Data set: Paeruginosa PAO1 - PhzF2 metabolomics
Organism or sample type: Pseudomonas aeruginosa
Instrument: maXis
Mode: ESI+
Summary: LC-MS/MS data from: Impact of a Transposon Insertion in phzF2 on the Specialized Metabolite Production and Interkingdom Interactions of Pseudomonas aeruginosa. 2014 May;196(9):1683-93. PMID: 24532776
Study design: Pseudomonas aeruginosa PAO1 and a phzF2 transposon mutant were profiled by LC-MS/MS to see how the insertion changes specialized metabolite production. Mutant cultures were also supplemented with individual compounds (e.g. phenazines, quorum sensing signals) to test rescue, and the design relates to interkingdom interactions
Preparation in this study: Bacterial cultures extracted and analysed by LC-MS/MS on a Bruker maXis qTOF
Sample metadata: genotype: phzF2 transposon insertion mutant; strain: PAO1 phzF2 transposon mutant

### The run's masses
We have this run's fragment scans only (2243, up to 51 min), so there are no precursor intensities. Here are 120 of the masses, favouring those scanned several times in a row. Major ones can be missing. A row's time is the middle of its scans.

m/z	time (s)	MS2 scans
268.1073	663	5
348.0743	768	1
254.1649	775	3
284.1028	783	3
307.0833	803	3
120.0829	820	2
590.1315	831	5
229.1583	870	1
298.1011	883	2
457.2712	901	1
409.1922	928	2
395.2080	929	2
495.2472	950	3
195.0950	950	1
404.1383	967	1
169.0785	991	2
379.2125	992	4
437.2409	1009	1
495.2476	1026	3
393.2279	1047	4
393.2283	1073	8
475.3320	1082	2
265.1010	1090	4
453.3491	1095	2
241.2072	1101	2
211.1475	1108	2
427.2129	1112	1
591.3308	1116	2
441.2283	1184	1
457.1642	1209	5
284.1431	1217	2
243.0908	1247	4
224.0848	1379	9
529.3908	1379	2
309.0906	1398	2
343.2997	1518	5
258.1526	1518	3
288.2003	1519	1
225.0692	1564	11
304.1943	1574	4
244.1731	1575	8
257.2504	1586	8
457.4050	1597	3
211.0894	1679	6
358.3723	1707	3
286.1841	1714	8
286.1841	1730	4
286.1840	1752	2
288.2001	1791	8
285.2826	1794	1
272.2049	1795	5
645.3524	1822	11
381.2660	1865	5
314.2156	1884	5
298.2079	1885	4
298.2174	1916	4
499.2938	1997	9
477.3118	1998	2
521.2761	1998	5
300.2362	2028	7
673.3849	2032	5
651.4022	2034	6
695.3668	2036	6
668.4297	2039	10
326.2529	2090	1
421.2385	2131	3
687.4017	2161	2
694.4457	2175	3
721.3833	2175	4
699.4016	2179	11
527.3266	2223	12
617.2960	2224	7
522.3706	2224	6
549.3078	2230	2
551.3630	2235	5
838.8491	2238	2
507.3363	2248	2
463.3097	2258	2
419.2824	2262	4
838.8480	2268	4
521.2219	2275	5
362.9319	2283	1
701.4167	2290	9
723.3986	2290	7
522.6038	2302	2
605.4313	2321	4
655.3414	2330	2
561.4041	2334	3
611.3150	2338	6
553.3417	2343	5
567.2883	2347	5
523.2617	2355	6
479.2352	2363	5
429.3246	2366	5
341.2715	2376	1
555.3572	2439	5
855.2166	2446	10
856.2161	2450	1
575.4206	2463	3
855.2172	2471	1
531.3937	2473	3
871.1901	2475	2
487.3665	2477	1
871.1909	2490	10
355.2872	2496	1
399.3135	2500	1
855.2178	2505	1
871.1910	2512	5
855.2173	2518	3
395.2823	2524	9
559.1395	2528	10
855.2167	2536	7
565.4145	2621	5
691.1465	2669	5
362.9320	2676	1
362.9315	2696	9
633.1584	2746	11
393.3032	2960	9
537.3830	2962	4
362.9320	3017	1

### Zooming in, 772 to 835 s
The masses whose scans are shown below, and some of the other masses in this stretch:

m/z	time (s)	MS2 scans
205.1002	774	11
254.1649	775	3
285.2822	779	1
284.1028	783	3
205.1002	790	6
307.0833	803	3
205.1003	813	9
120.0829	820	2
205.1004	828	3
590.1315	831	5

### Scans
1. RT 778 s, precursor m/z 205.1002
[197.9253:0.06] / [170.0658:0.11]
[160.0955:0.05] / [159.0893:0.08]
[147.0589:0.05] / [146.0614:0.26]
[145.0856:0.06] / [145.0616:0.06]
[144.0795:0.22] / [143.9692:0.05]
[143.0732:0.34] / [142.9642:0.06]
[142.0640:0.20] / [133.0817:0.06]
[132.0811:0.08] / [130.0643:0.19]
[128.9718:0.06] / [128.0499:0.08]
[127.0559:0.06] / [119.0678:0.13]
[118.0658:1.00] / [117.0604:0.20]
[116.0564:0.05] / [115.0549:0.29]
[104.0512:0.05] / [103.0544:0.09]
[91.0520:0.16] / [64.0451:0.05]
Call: Tentatively Tryptophan, NC(Cc1c[nH]c2ccccc12)C(=O)O (C11H12N2O2, [M+H]+). (p = 0.69). Likely class: Indoles and derivatives.
Peaks: 146.0614: C9H8NO+ (loss of C2H5NO); 144.0795: C10H10N+ (loss of CH3NO2); 142.0640: C10H8N+ (loss of CH5NO2); 132.0811: C9H10N+ (loss of C2H3NO2); 130.0643: C9H8N+ (loss of C2H5NO2); 128.0499: C9H6N+ (loss of C2H7NO2); 118.0658: C8H8N+ (loss of C3H5NO2); 115.0549: C9H7+ (loss of C2H6N2O2); 104.0512: C7H6N+ (loss of C4H7NO2); 103.0544: C8H7+ (loss of C3H6N2O2)
Candidates for C11H12N2O2 [M+H]+, with the chance of each: Tryptophan, NC(Cc1c[nH]c2ccccc12)C(=O)O 0.69; something else 0.31

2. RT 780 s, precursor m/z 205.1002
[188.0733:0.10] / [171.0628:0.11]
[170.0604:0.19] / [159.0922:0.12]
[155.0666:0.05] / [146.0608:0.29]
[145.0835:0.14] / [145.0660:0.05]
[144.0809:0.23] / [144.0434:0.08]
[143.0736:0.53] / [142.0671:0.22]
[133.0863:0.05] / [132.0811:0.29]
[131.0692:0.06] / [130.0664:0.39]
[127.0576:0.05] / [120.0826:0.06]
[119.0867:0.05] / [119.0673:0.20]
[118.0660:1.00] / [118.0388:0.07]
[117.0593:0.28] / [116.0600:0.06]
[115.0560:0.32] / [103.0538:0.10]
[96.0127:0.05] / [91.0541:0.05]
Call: Likely formula C11H12N2O2 ([M+H]+, ion C11H13N2O2+). (p = 0.84). Likely class: Indoles and derivatives.
Peaks: 170.0604: C11H8NO+ (loss of H2O + NH3); 159.0922: C10H11N2+ (loss of CH2O2); 146.0608: C9H8NO+ (loss of C2H5NO); 145.0660: C10H9O+ (loss of CH4N2O); 144.0809: C10H10N+ (loss of CH3NO2); 144.0434: C9H6NO+ (loss of C2H7NO); 132.0811: C9H10N+ (loss of C2H3NO2); 130.0664: C9H8N+ (loss of C2H5NO2); 119.0867: C9H11+ (loss of C2H2N2O2); 118.0660: C8H8N+ (loss of C3H5NO2); 103.0538: C8H7+ (loss of C3H6N2O2); 91.0541: C7H7+ (loss of C4H6N2O2)
Candidates for C11H12N2O2 [M+H]+, with the chance of each: Tryptophan, NC(Cc1c[nH]c2ccccc12)C(=O)O 0.15; something else 0.85

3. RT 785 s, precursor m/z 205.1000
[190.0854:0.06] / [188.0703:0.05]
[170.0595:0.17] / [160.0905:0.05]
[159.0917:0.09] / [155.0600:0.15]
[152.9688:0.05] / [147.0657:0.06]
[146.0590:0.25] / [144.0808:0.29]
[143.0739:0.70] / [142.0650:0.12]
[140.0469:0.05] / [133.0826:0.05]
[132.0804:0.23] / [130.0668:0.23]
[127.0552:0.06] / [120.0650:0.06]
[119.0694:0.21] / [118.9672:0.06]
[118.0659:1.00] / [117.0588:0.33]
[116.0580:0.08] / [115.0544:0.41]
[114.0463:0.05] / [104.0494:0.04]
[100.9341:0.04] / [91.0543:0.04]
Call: Tentatively Tryptophan, NC(Cc1c[nH]c2ccccc12)C(=O)O (C11H12N2O2, [M+H]+). (p = 0.50).
Peaks: 188.0703: C11H10NO2+ (loss of NH3); 170.0595: C11H8NO+ (loss of H2O + NH3); 159.0917: C10H11N2+ (loss of CH2O2); 155.0600: C10H7N2+; 146.0590: C9H8NO+ (loss of C2H5NO); 144.0808: C10H10N+ (loss of CH3NO2); 142.0650: C10H8N+ (loss of CH5NO2); 132.0804: C9H10N+ (loss of C2H3NO2); 130.0668: C9H8N+ (loss of C2H5NO2); 127.0552: C10H7+ (loss of CH6N2O2); 118.0659: C8H8N+ (loss of C3H5NO2); 115.0544: C9H7+ (loss of C2H6N2O2); 91.0543: C7H7+ (loss of C4H6N2O2)
Candidates for C11H12N2O2 [M+H]+, with the chance of each: Tryptophan, NC(Cc1c[nH]c2ccccc12)C(=O)O 0.50; something else 0.50

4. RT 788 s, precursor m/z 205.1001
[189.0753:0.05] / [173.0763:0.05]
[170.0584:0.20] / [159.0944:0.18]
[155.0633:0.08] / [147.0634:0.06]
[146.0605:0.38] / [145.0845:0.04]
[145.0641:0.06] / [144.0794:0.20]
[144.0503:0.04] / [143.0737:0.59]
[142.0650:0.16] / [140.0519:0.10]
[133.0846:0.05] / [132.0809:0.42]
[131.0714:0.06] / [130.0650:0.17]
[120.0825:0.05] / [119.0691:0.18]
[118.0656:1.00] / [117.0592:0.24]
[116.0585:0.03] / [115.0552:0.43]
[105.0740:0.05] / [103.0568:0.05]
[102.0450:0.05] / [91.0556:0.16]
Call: Likely formula C11H12N2O2 ([M+H]+, ion C11H13N2O2+). (p = 0.85).
Peaks: 146.0605: C9H8NO+ (loss of C2H5NO); 145.0641: C10H9O+ (loss of CH4N2O); 142.0650: C10H8N+ (loss of CH5NO2); 132.0809: C9H10N+ (loss of C2H3NO2); 130.0650: C9H8N+ (loss of C2H5NO2); 118.0656: C8H8N+ (loss of C3H5NO2); 115.0552: C9H7+ (loss of C2H6N2O2); 91.0556: C7H7+ (loss of C4H6N2O2)
Candidates for C11H12N2O2 [M+H]+, with the chance of each: Tryptophan, NC(Cc1c[nH]c2ccccc12)C(=O)O 0.15; something else 0.85

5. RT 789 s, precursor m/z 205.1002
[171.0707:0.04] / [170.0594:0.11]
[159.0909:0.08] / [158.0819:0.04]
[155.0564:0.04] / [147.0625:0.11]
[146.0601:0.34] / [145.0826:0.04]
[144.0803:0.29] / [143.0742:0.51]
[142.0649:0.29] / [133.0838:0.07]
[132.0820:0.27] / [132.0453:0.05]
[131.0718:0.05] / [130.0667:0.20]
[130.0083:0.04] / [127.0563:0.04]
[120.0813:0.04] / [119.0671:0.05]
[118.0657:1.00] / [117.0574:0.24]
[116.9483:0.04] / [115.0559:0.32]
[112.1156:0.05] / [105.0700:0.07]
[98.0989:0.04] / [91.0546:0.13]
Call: Likely formula C11H12N2O2 ([M+H]+, ion C11H13N2O2+). (p = 0.85). Likely class: Indoles and derivatives.
Peaks: 170.0594: C11H8NO+ (loss of H2O + NH3); 159.0909: C10H11N2+ (loss of CH2O2); 146.0601: C9H8NO+ (loss of C2H5NO); 144.0803: C10H10N+ (loss of CH3NO2); 142.0649: C10H8N+ (loss of CH5NO2); 132.0820: C9H10N+ (loss of C2H3NO2); 132.0453: C8H6NO+ (loss of C3H7NO); 130.0667: C9H8N+ (loss of C2H5NO2); 120.0813: C8H10N+ (loss of C3H3NO2); 118.0657: C8H8N+ (loss of C3H5NO2); 115.0559: C9H7+ (loss of C2H6N2O2); 105.0700: C8H9+ (loss of C3H4N2O2); 91.0546: C7H7+ (loss of C4H6N2O2)
Candidates for C11H12N2O2 [M+H]+, with the chance of each: Tryptophan, NC(Cc1c[nH]c2ccccc12)C(=O)O 0.15; something else 0.85

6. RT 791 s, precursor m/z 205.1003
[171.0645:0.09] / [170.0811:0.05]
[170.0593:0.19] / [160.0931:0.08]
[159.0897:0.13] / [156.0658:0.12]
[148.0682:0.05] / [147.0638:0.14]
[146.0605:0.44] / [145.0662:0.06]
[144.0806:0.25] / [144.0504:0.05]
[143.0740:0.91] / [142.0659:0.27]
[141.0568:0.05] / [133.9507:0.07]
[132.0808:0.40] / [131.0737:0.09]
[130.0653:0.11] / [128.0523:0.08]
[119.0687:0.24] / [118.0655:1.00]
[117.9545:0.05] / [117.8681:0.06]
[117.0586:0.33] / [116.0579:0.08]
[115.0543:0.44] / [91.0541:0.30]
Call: Tentatively Tryptophan, NC(Cc1c[nH]c2ccccc12)C(=O)O (C11H12N2O2, [M+H]+). (p = 0.70).
Peaks: 170.0593: C11H8NO+ (loss of H2O + NH3); 146.0605: C9H8NO+ (loss of C2H5NO); 145.0662: C10H9O+ (loss of CH4N2O); 144.0806: C10H10N+ (loss of CH3NO2); 142.0659: C10H8N+ (loss of CH5NO2); 132.0808: C9H10N+ (loss of C2H3NO2); 130.0653: C9H8N+ (loss of C2H5NO2); 118.0655: C8H8N+ (loss of C3H5NO2); 115.0543: C9H7+ (loss of C2H6N2O2); 91.0541: C7H7+ (loss of C4H6N2O2)
Candidates for C11H12N2O2 [M+H]+, with the chance of each: Tryptophan, NC(Cc1c[nH]c2ccccc12)C(=O)O 0.70; something else 0.30

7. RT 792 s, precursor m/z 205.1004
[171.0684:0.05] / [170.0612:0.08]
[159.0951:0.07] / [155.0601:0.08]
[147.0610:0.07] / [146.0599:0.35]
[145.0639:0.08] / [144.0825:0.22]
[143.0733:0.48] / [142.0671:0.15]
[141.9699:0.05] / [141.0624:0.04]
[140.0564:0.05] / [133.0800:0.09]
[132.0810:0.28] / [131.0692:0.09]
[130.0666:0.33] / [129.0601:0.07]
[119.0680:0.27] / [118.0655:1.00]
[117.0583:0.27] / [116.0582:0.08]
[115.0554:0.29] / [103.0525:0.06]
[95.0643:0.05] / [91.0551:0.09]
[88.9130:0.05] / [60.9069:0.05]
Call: Likely formula C11H12N2O2 ([M+H]+, ion C11H13N2O2+). (p = 0.85). Likely class: Indoles and derivatives.
Peaks: 170.0612: C11H8NO+ (loss of H2O + NH3); 155.0601: C10H7N2+; 146.0599: C9H8NO+ (loss of C2H5NO); 145.0639: C10H9O+ (loss of CH4N2O); 132.0810: C9H10N+ (loss of C2H3NO2); 130.0666: C9H8N+ (loss of C2H5NO2); 118.0655: C8H8N+ (loss of C3H5NO2); 115.0554: C9H7+ (loss of C2H6N2O2); 91.0551: C7H7+ (loss of C4H6N2O2)
Candidates for C11H12N2O2 [M+H]+, with the chance of each: Tryptophan, NC(Cc1c[nH]c2ccccc12)C(=O)O 0.15; something else 0.85

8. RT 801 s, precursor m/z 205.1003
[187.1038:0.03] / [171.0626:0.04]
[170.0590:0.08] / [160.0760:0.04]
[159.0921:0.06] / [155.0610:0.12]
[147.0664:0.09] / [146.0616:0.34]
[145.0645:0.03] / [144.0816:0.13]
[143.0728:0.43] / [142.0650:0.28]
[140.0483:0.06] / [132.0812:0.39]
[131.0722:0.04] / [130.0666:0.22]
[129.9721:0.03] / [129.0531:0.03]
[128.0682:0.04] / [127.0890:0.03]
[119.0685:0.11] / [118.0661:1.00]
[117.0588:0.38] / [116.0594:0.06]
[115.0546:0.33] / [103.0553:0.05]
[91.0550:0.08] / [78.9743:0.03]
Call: [M+H]+ of C11H12N2O2, probably Tryptophan, NC(Cc1c[nH]c2ccccc12)C(=O)O. (p = 0.71).
Peaks: 170.0590: C11H8NO+ (loss of H2O + NH3); 159.0921: C10H11N2+ tryptophan immonium; 155.0610: C10H7N2+; 146.0616: C9H8NO+ (loss of C2H5NO); 144.0816: C10H10N+ (loss of CH3NO2); 142.0650: C10H8N+ (loss of CH5NO2); 140.0483: C10H6N+; 132.0812: C9H10N+ (piece *Cc1c[nH]c2ccccc12); 130.0666: C9H8N+ indolylmethyl (quinolinium); 118.0661: C8H8N+ (piece *c1c[nH]c2ccccc12); 115.0546: C9H7+ (loss of C2H6N2O2); 103.0553: C8H7+ (loss of C3H6N2O2); 91.0550: C7H7+ (loss of C4H6N2O2)
Candidates for C11H12N2O2 [M+H]+, with the chance of each: Tryptophan, NC(Cc1c[nH]c2ccccc12)C(=O)O 0.71; something else 0.29

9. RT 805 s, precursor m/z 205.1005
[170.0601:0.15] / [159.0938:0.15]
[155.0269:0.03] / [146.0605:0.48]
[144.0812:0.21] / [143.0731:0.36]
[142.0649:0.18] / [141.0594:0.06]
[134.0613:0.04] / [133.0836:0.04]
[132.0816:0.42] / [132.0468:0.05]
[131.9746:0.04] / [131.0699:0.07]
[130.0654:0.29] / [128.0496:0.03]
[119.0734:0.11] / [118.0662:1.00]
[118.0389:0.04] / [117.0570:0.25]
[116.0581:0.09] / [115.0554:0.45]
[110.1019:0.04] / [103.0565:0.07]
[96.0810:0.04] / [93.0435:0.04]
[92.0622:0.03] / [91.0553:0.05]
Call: Likely formula C11H12N2O2 ([M+H]+, ion C11H13N2O2+). (p = 0.85). Likely class: Indoles and derivatives.
Peaks: 170.0601: C11H8NO+ (loss of H2O + NH3); 146.0605: C9H8NO+ (loss of C2H5NO); 144.0812: C10H10N+ (loss of CH3NO2); 142.0649: C10H8N+ (loss of CH5NO2); 132.0816: C9H10N+ (loss of C2H3NO2); 130.0654: C9H8N+ (loss of C2H5NO2); 118.0662: C8H8N+ (loss of C3H5NO2); 115.0554: C9H7+ (loss of C2H6N2O2); 93.0435: C5H5N2+ (loss of C6H8O2); 91.0553: C7H7+ (loss of C4H6N2O2)
Candidates for C11H12N2O2 [M+H]+, with the chance of each: Tryptophan, NC(Cc1c[nH]c2ccccc12)C(=O)O 0.15; something else 0.85

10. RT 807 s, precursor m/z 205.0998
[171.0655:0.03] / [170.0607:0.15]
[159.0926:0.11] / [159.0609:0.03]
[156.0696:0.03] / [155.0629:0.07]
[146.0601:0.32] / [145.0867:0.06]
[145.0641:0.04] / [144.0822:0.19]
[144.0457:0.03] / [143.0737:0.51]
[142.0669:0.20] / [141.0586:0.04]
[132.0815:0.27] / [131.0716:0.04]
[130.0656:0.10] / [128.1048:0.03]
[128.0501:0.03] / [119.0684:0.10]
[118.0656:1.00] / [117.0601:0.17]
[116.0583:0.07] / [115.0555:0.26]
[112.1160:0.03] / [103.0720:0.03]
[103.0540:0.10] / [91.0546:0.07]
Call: [M+H]+ of C11H12N2O2, probably Tryptophan, NC(Cc1c[nH]c2ccccc12)C(=O)O. (p = 0.71). Likely class: Indoles and derivatives.
Peaks: 170.0607: C11H8NO+ (loss of H2O + NH3); 159.0926: C10H11N2+ tryptophan immonium; 146.0601: C9H8NO+ (loss of C2H5NO); 145.0641: C10H9O+ (loss of CH4N2O); 144.0822: C10H10N+ (loss of CH3NO2); 132.0815: C9H10N+ (piece *Cc1c[nH]c2ccccc12); 130.0656: C9H8N+ indolylmethyl (quinolinium); 118.0656: C8H8N+ (piece *c1c[nH]c2ccccc12); 115.0555: C9H7+ (loss of C2H6N2O2); 103.0540: C8H7+ (loss of C3H6N2O2); 91.0546: C7H7+ (loss of C4H6N2O2)
Candidates for C11H12N2O2 [M+H]+, with the chance of each: Tryptophan, NC(Cc1c[nH]c2ccccc12)C(=O)O 0.71; something else 0.29

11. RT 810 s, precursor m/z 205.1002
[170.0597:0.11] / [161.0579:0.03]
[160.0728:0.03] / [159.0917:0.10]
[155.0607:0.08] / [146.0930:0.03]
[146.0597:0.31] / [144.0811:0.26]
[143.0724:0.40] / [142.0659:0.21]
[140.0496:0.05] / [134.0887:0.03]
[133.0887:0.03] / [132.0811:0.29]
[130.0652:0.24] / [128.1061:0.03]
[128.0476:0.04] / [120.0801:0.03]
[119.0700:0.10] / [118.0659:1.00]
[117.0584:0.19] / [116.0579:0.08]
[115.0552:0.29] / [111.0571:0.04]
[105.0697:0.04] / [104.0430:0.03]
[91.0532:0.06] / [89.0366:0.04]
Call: Likely formula C11H12N2O2 ([M+H]+, ion C11H13N2O2+). (p = 0.85). Likely class: Indoles and derivatives.
Peaks: 170.0597: C11H8NO+ (loss of H2O + NH3); 159.0917: C10H11N2+ (loss of CH2O2); 155.0607: C10H7N2+; 146.0597: C9H8NO+ (loss of C2H5NO); 144.0811: C10H10N+ (loss of CH3NO2); 142.0659: C10H8N+ (loss of CH5NO2); 140.0496: C10H6N+; 132.0811: C9H10N+ (loss of C2H3NO2); 130.0652: C9H8N+ (loss of C2H5NO2); 118.0659: C8H8N+ (loss of C3H5NO2); 115.0552: C9H7+ (loss of C2H6N2O2); 105.0697: C8H9+ (loss of C3H4N2O2); 91.0532: C7H7+ (loss of C4H6N2O2)
Candidates for C11H12N2O2 [M+H]+, with the chance of each: Tryptophan, NC(Cc1c[nH]c2ccccc12)C(=O)O 0.15; something else 0.85

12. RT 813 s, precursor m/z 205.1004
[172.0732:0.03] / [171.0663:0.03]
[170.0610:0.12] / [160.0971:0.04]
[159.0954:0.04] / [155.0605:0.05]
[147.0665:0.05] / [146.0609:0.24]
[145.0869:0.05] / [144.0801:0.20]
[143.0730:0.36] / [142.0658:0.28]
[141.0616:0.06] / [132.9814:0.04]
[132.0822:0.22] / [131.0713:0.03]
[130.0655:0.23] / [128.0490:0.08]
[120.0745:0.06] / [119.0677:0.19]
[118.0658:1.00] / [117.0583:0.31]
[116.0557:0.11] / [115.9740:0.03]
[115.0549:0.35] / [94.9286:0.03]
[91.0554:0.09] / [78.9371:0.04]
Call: Tentatively Tryptophan, NC(Cc1c[nH]c2ccccc12)C(=O)O (C11H12N2O2, [M+H]+). (p = 0.51).
Peaks: 170.0610: C11H8NO+ (loss of H2O + NH3); 155.0605: C10H7N2+; 146.0609: C9H8NO+ (loss of C2H5NO); 144.0801: C10H10N+ (loss of CH3NO2); 142.0658: C10H8N+ (loss of CH5NO2); 132.0822: C9H10N+ (loss of C2H3NO2); 130.0655: C9H8N+ (loss of C2H5NO2); 128.0490: C9H6N+ (loss of C2H7NO2); 118.0658: C8H8N+ (loss of C3H5NO2); 115.0549: C9H7+ (loss of C2H6N2O2); 91.0554: C7H7+ (loss of C4H6N2O2)
Candidates for C11H12N2O2 [M+H]+, with the chance of each: Tryptophan, NC(Cc1c[nH]c2ccccc12)C(=O)O 0.51; something else 0.49

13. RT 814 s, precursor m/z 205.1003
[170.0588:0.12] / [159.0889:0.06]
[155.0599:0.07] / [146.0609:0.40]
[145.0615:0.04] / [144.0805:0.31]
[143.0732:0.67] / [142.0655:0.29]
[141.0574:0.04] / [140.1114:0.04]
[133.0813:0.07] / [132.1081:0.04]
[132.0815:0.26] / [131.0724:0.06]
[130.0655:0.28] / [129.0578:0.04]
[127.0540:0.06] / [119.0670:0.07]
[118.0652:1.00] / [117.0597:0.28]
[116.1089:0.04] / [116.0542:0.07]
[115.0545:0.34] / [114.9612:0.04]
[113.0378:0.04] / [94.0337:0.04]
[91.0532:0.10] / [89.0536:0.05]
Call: [M+H]+ of C11H12N2O2, probably Tryptophan, NC(Cc1c[nH]c2ccccc12)C(=O)O. (p = 0.70). Likely class: Indoles and derivatives.
Peaks: 170.0588: C11H8NO+ (loss of H2O + NH3); 155.0599: C10H7N2+; 146.0609: C9H8NO+ (loss of C2H5NO); 144.0805: C10H10N+ (loss of CH3NO2); 142.0655: C10H8N+ (loss of CH5NO2); 132.0815: C9H10N+ (piece *Cc1c[nH]c2ccccc12); 130.0655: C9H8N+ indolylmethyl (quinolinium); 127.0540: C10H7+ (loss of CH6N2O2); 118.0652: C8H8N+ (piece *c1c[nH]c2ccccc12); 115.0545: C9H7+ (loss of C2H6N2O2); 113.0378: C9H5+ (loss of C2H8N2O2); 91.0532: C7H7+ (loss of C4H6N2O2)
Candidates for C11H12N2O2 [M+H]+, with the chance of each: Tryptophan, NC(Cc1c[nH]c2ccccc12)C(=O)O 0.70; something else 0.30

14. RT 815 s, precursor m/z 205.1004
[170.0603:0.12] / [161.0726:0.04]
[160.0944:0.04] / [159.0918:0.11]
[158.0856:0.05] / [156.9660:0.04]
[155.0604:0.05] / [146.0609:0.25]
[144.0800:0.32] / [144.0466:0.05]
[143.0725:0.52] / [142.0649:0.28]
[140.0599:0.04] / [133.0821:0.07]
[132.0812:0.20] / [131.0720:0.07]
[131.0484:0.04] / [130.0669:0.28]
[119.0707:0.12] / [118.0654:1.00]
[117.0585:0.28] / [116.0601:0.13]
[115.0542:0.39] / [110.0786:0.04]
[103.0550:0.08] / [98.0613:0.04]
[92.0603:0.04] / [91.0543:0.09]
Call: Tentatively Tryptophan, NC(Cc1c[nH]c2ccccc12)C(=O)O (C11H12N2O2, [M+H]+). (p = 0.51).
Peaks: 170.0603: C11H8NO+ (loss of H2O + NH3); 159.0918: C10H11N2+ (loss of CH2O2); 155.0604: C10H7N2+; 146.0609: C9H8NO+ (loss of C2H5NO); 144.0800: C10H10N+ (loss of CH3NO2); 142.0649: C10H8N+ (loss of CH5NO2); 132.0812: C9H10N+ (loss of C2H3NO2); 118.0654: C8H8N+ (loss of C3H5NO2); 115.0542: C9H7+ (loss of C2H6N2O2); 103.0550: C8H7+ (loss of C3H6N2O2); 91.0543: C7H7+ (loss of C4H6N2O2)
Candidates for C11H12N2O2 [M+H]+, with the chance of each: Tryptophan, NC(Cc1c[nH]c2ccccc12)C(=O)O 0.51; something else 0.49

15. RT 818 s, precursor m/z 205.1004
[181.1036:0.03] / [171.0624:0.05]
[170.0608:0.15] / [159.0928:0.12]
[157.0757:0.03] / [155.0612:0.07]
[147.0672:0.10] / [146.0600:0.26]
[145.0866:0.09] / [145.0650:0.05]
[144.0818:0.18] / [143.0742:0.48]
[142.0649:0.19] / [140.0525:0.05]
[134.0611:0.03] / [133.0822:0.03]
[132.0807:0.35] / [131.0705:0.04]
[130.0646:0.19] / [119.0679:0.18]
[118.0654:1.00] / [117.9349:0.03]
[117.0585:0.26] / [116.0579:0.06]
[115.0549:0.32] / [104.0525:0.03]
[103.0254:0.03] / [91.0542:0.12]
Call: Likely formula C11H12N2O2 ([M+H]+, ion C11H13N2O2+). (p = 0.85). Likely class: Indoles and derivatives.
Peaks: 170.0608: C11H8NO+ (loss of H2O + NH3); 159.0928: C10H11N2+ (loss of CH2O2); 155.0612: C10H7N2+; 146.0600: C9H8NO+ (loss of C2H5NO); 145.0650: C10H9O+ (loss of CH4N2O); 144.0818: C10H10N+ (loss of CH3NO2); 142.0649: C10H8N+ (loss of CH5NO2); 132.0807: C9H10N+ (loss of C2H3NO2); 130.0646: C9H8N+ (loss of C2H5NO2); 118.0654: C8H8N+ (loss of C3H5NO2); 115.0549: C9H7+ (loss of C2H6N2O2); 91.0542: C7H7+ (loss of C4H6N2O2)
Candidates for C11H12N2O2 [M+H]+, with the chance of each: Tryptophan, NC(Cc1c[nH]c2ccccc12)C(=O)O 0.15; something else 0.85

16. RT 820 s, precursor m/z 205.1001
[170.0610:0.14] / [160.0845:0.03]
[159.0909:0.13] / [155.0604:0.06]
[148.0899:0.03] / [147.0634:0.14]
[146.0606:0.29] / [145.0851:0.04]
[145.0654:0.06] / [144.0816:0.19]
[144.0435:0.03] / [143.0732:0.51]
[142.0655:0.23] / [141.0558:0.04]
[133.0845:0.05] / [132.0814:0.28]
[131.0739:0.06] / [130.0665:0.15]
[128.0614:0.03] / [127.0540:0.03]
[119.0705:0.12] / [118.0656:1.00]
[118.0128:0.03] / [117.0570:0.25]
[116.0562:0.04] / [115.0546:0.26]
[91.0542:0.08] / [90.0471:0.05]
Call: Likely formula C11H12N2O2 ([M+H]+, ion C11H13N2O2+). (p = 0.85).
Peaks: 170.0610: C11H8NO+ (loss of H2O + NH3); 159.0909: C10H11N2+ (loss of CH2O2); 155.0604: C10H7N2+; 146.0606: C9H8NO+ (loss of C2H5NO); 145.0654: C10H9O+ (loss of CH4N2O); 144.0816: C10H10N+ (loss of CH3NO2); 142.0655: C10H8N+ (loss of CH5NO2); 132.0814: C9H10N+ (loss of C2H3NO2); 130.0665: C9H8N+ (loss of C2H5NO2); 118.0656: C8H8N+ (loss of C3H5NO2); 115.0546: C9H7+ (loss of C2H6N2O2); 91.0542: C7H7+ (loss of C4H6N2O2)
Candidates for C11H12N2O2 [M+H]+, with the chance of each: Tryptophan, NC(Cc1c[nH]c2ccccc12)C(=O)O 0.15; something else 0.85

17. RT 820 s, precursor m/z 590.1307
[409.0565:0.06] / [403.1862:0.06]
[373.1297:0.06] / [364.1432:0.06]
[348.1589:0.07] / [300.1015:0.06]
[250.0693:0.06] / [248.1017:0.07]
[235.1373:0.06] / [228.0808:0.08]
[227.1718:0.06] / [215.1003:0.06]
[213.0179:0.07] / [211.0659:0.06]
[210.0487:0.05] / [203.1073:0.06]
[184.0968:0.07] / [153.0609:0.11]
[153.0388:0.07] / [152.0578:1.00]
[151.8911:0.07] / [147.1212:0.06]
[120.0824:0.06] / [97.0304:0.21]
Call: Likely formula C19H24N7O13P ([M+H]+, ion C19H25N7O13P+). A better scan would help confirm this. (p = 0.88).
Peaks: 153.0388: C4H9O6+; 120.0824: C8H10N+
Candidates for C19H24N7O13P [M+H]+, with the chance of each: Nc1nc2c(ncn2C2OC(CO)C(OP(=O)(O)OCC3OC(n4ccc(=O)[nH]c4=O)C(O)C3O)C2O)c(=O)[nH]1 0.09; N=c1nc(O)c2ncn(C3OC(COP(=O)(O)OC4C(O)C(CO)OC4n4ccc(O)nc4=O)C(O)C3O)c2[nH]1 0.06; Nc1nc2c(ncn2C2OC(COP(=O)(O)OC3C(CO)OC(n4ccc(=O)[nH]c4=O)C3O)C(O)C2O)c(=O)[nH]1 0.04; Nc1nc2c(ncn2C2OC(COP(=O)(O)OCC3OC(n4ccc(=O)[nH]c4=O)C(O)C3O)C(O)C2O)c(=O)[nH]1 0.03; something else 0.78

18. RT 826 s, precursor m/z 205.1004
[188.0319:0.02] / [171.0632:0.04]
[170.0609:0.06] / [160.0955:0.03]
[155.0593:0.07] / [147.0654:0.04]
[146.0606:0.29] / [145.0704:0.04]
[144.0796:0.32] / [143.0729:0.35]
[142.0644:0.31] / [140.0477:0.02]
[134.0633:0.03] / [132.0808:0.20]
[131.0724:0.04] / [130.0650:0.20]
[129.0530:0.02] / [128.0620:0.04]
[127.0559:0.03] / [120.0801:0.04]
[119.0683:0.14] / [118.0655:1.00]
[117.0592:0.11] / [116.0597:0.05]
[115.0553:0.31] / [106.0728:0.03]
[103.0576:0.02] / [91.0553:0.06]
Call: Likely formula C11H12N2O2 ([M+H]+, ion C11H13N2O2+). (p = 0.85). Likely class: Indoles and derivatives.
Peaks: 170.0609: C11H8NO+ (loss of H2O + NH3); 155.0593: C10H7N2+; 146.0606: C9H8NO+ (loss of C2H5NO); 144.0796: C10H10N+ (loss of CH3NO2); 142.0644: C10H8N+ (loss of CH5NO2); 132.0808: C9H10N+ (loss of C2H3NO2); 130.0650: C9H8N+ (loss of C2H5NO2); 120.0801: C8H10N+ (loss of C3H3NO2); 118.0655: C8H8N+ (loss of C3H5NO2); 115.0553: C9H7+ (loss of C2H6N2O2); 91.0553: C7H7+ (loss of C4H6N2O2)
Candidates for C11H12N2O2 [M+H]+, with the chance of each: Tryptophan, NC(Cc1c[nH]c2ccccc12)C(=O)O 0.15; something else 0.85

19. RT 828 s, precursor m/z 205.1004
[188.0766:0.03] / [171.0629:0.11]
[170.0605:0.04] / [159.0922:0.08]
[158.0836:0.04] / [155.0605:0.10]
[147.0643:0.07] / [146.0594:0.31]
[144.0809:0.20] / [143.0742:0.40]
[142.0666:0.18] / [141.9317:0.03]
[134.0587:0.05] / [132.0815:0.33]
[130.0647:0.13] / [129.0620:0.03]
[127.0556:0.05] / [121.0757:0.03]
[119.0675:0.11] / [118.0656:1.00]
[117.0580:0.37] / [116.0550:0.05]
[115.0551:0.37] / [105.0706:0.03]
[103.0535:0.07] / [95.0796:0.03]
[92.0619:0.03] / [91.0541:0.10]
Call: Tentatively Tryptophan, NC(Cc1c[nH]c2ccccc12)C(=O)O (C11H12N2O2, [M+H]+). (p = 0.51).
Peaks: 159.0922: C10H11N2+ (loss of CH2O2); 155.0605: C10H7N2+; 146.0594: C9H8NO+ (loss of C2H5NO); 144.0809: C10H10N+ (loss of CH3NO2); 142.0666: C10H8N+ (loss of CH5NO2); 134.0587: C8H8NO+ (loss of C3H5NO); 132.0815: C9H10N+ (loss of C2H3NO2); 130.0647: C9H8N+ (loss of C2H5NO2); 127.0556: C10H7+ (loss of CH6N2O2); 118.0656: C8H8N+ (loss of C3H5NO2); 115.0551: C9H7+ (loss of C2H6N2O2); 103.0535: C8H7+ (loss of C3H6N2O2); 91.0541: C7H7+ (loss of C4H6N2O2)
Candidates for C11H12N2O2 [M+H]+, with the chance of each: Tryptophan, NC(Cc1c[nH]c2ccccc12)C(=O)O 0.51; something else 0.49

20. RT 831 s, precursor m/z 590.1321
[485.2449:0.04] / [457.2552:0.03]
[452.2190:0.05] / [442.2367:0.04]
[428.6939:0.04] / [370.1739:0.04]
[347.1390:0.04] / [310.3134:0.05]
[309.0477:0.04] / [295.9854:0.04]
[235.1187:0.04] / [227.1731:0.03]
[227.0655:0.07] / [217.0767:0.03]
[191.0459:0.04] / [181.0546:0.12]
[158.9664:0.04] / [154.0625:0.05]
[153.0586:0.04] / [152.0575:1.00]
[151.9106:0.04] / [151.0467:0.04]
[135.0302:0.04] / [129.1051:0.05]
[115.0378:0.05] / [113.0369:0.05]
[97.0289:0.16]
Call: Likely formula C19H24N7O13P ([M+H]+, ion C19H25N7O13P+). (p = 0.88). Likely class: Purine nucleotides.
Peaks: 113.0369: C2H10O3P+; 97.0289: C5H5O2+
Candidates for C19H24N7O13P [M+H]+, with the chance of each: Nc1nc2c(ncn2C2OC(CO)C(OP(=O)(O)OCC3OC(n4ccc(=O)[nH]c4=O)C(O)C3O)C2O)c(=O)[nH]1 0.10; N=c1nc(O)c2ncn(C3OC(COP(=O)(O)OC4C(O)C(CO)OC4n4ccc(O)nc4=O)C(O)C3O)c2[nH]1 0.06; Nc1nc2c(ncn2C2OC(COP(=O)(O)OC3C(CO)OC(n4ccc(=O)[nH]c4=O)C3O)C(O)C2O)c(=O)[nH]1 0.05; Nc1nc2c(ncn2C2OC(COP(=O)(O)OCC3OC(n4ccc(=O)[nH]c4=O)C(O)C3O)C(O)C2O)c(=O)[nH]1 0.04; something else 0.75

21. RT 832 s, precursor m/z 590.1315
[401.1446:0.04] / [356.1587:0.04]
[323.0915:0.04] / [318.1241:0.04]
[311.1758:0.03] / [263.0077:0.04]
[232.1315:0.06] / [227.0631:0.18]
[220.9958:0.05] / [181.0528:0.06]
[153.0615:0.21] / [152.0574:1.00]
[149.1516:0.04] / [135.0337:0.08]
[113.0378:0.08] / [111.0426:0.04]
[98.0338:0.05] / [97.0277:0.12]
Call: Likely formula C19H24N7O13P ([M+H]+, ion C19H25N7O13P+). (p = 0.91). Likely class: Purine nucleotides.
Peaks: 97.0277: C5H5O2+
Candidates for C19H24N7O13P [M+H]+, with the chance of each: Nc1nc2c(ncn2C2OC(CO)C(OP(=O)(O)OCC3OC(n4ccc(=O)[nH]c4=O)C(O)C3O)C2O)c(=O)[nH]1 0.10; N=c1nc(O)c2ncn(C3OC(COP(=O)(O)OC4C(O)C(CO)OC4n4ccc(O)nc4=O)C(O)C3O)c2[nH]1 0.06; Nc1nc2c(ncn2C2OC(COP(=O)(O)OC3C(CO)OC(n4ccc(=O)[nH]c4=O)C3O)C(O)C2O)c(=O)[nH]1 0.05; Nc1nc2c(ncn2C2OC(COP(=O)(O)OCC3OC(n4ccc(=O)[nH]c4=O)C(O)C3O)C(O)C2O)c(=O)[nH]1 0.04; something else 0.75

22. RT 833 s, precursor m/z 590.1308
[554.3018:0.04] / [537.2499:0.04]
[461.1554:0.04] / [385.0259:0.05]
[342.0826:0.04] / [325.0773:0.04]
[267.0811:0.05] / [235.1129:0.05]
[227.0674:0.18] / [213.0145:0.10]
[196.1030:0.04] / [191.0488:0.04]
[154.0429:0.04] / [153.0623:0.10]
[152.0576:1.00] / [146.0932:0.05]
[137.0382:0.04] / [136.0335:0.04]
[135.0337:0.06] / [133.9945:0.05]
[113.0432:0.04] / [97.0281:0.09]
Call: Likely formula C19H24N7O13P ([M+H]+, ion C19H25N7O13P+). (p = 0.90). Likely class: Purine nucleotides.
Peaks: 146.0932: C5H12N3O2+; 97.0281: C5H5O2+
Candidates for C19H24N7O13P [M+H]+, with the chance of each: Nc1nc2c(ncn2C2OC(CO)C(OP(=O)(O)OCC3OC(n4ccc(=O)[nH]c4=O)C(O)C3O)C2O)c(=O)[nH]1 0.10; N=c1nc(O)c2ncn(C3OC(COP(=O)(O)OC4C(O)C(CO)OC4n4ccc(O)nc4=O)C(O)C3O)c2[nH]1 0.06; Nc1nc2c(ncn2C2OC(COP(=O)(O)OC3C(CO)OC(n4ccc(=O)[nH]c4=O)C3O)C(O)C2O)c(=O)[nH]1 0.05; Nc1nc2c(ncn2C2OC(COP(=O)(O)OCC3OC(n4ccc(=O)[nH]c4=O)C(O)C3O)C(O)C2O)c(=O)[nH]1 0.04; something else 0.75

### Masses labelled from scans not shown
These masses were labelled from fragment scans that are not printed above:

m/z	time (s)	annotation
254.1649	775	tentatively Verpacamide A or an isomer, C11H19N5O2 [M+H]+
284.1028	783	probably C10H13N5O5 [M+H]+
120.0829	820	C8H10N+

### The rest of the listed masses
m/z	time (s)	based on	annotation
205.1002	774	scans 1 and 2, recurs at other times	tentatively Tryptophan, C11H12N2O2 [M+H]+ (perhaps background, or a peak's tail)
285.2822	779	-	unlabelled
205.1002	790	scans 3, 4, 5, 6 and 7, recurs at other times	tentatively Tryptophan, C11H12N2O2 [M+H]+ (perhaps background, or a peak's tail)
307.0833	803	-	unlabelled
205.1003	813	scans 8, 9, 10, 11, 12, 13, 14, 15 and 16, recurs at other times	likely Tryptophan, C11H12N2O2 [M+H]+ (perhaps background, or a peak's tail)
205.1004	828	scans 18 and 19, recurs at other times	tentatively Tryptophan, C11H12N2O2 [M+H]+ (perhaps background, or a peak's tail)
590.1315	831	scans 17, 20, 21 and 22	probably C19H24N7O13P [M+H]+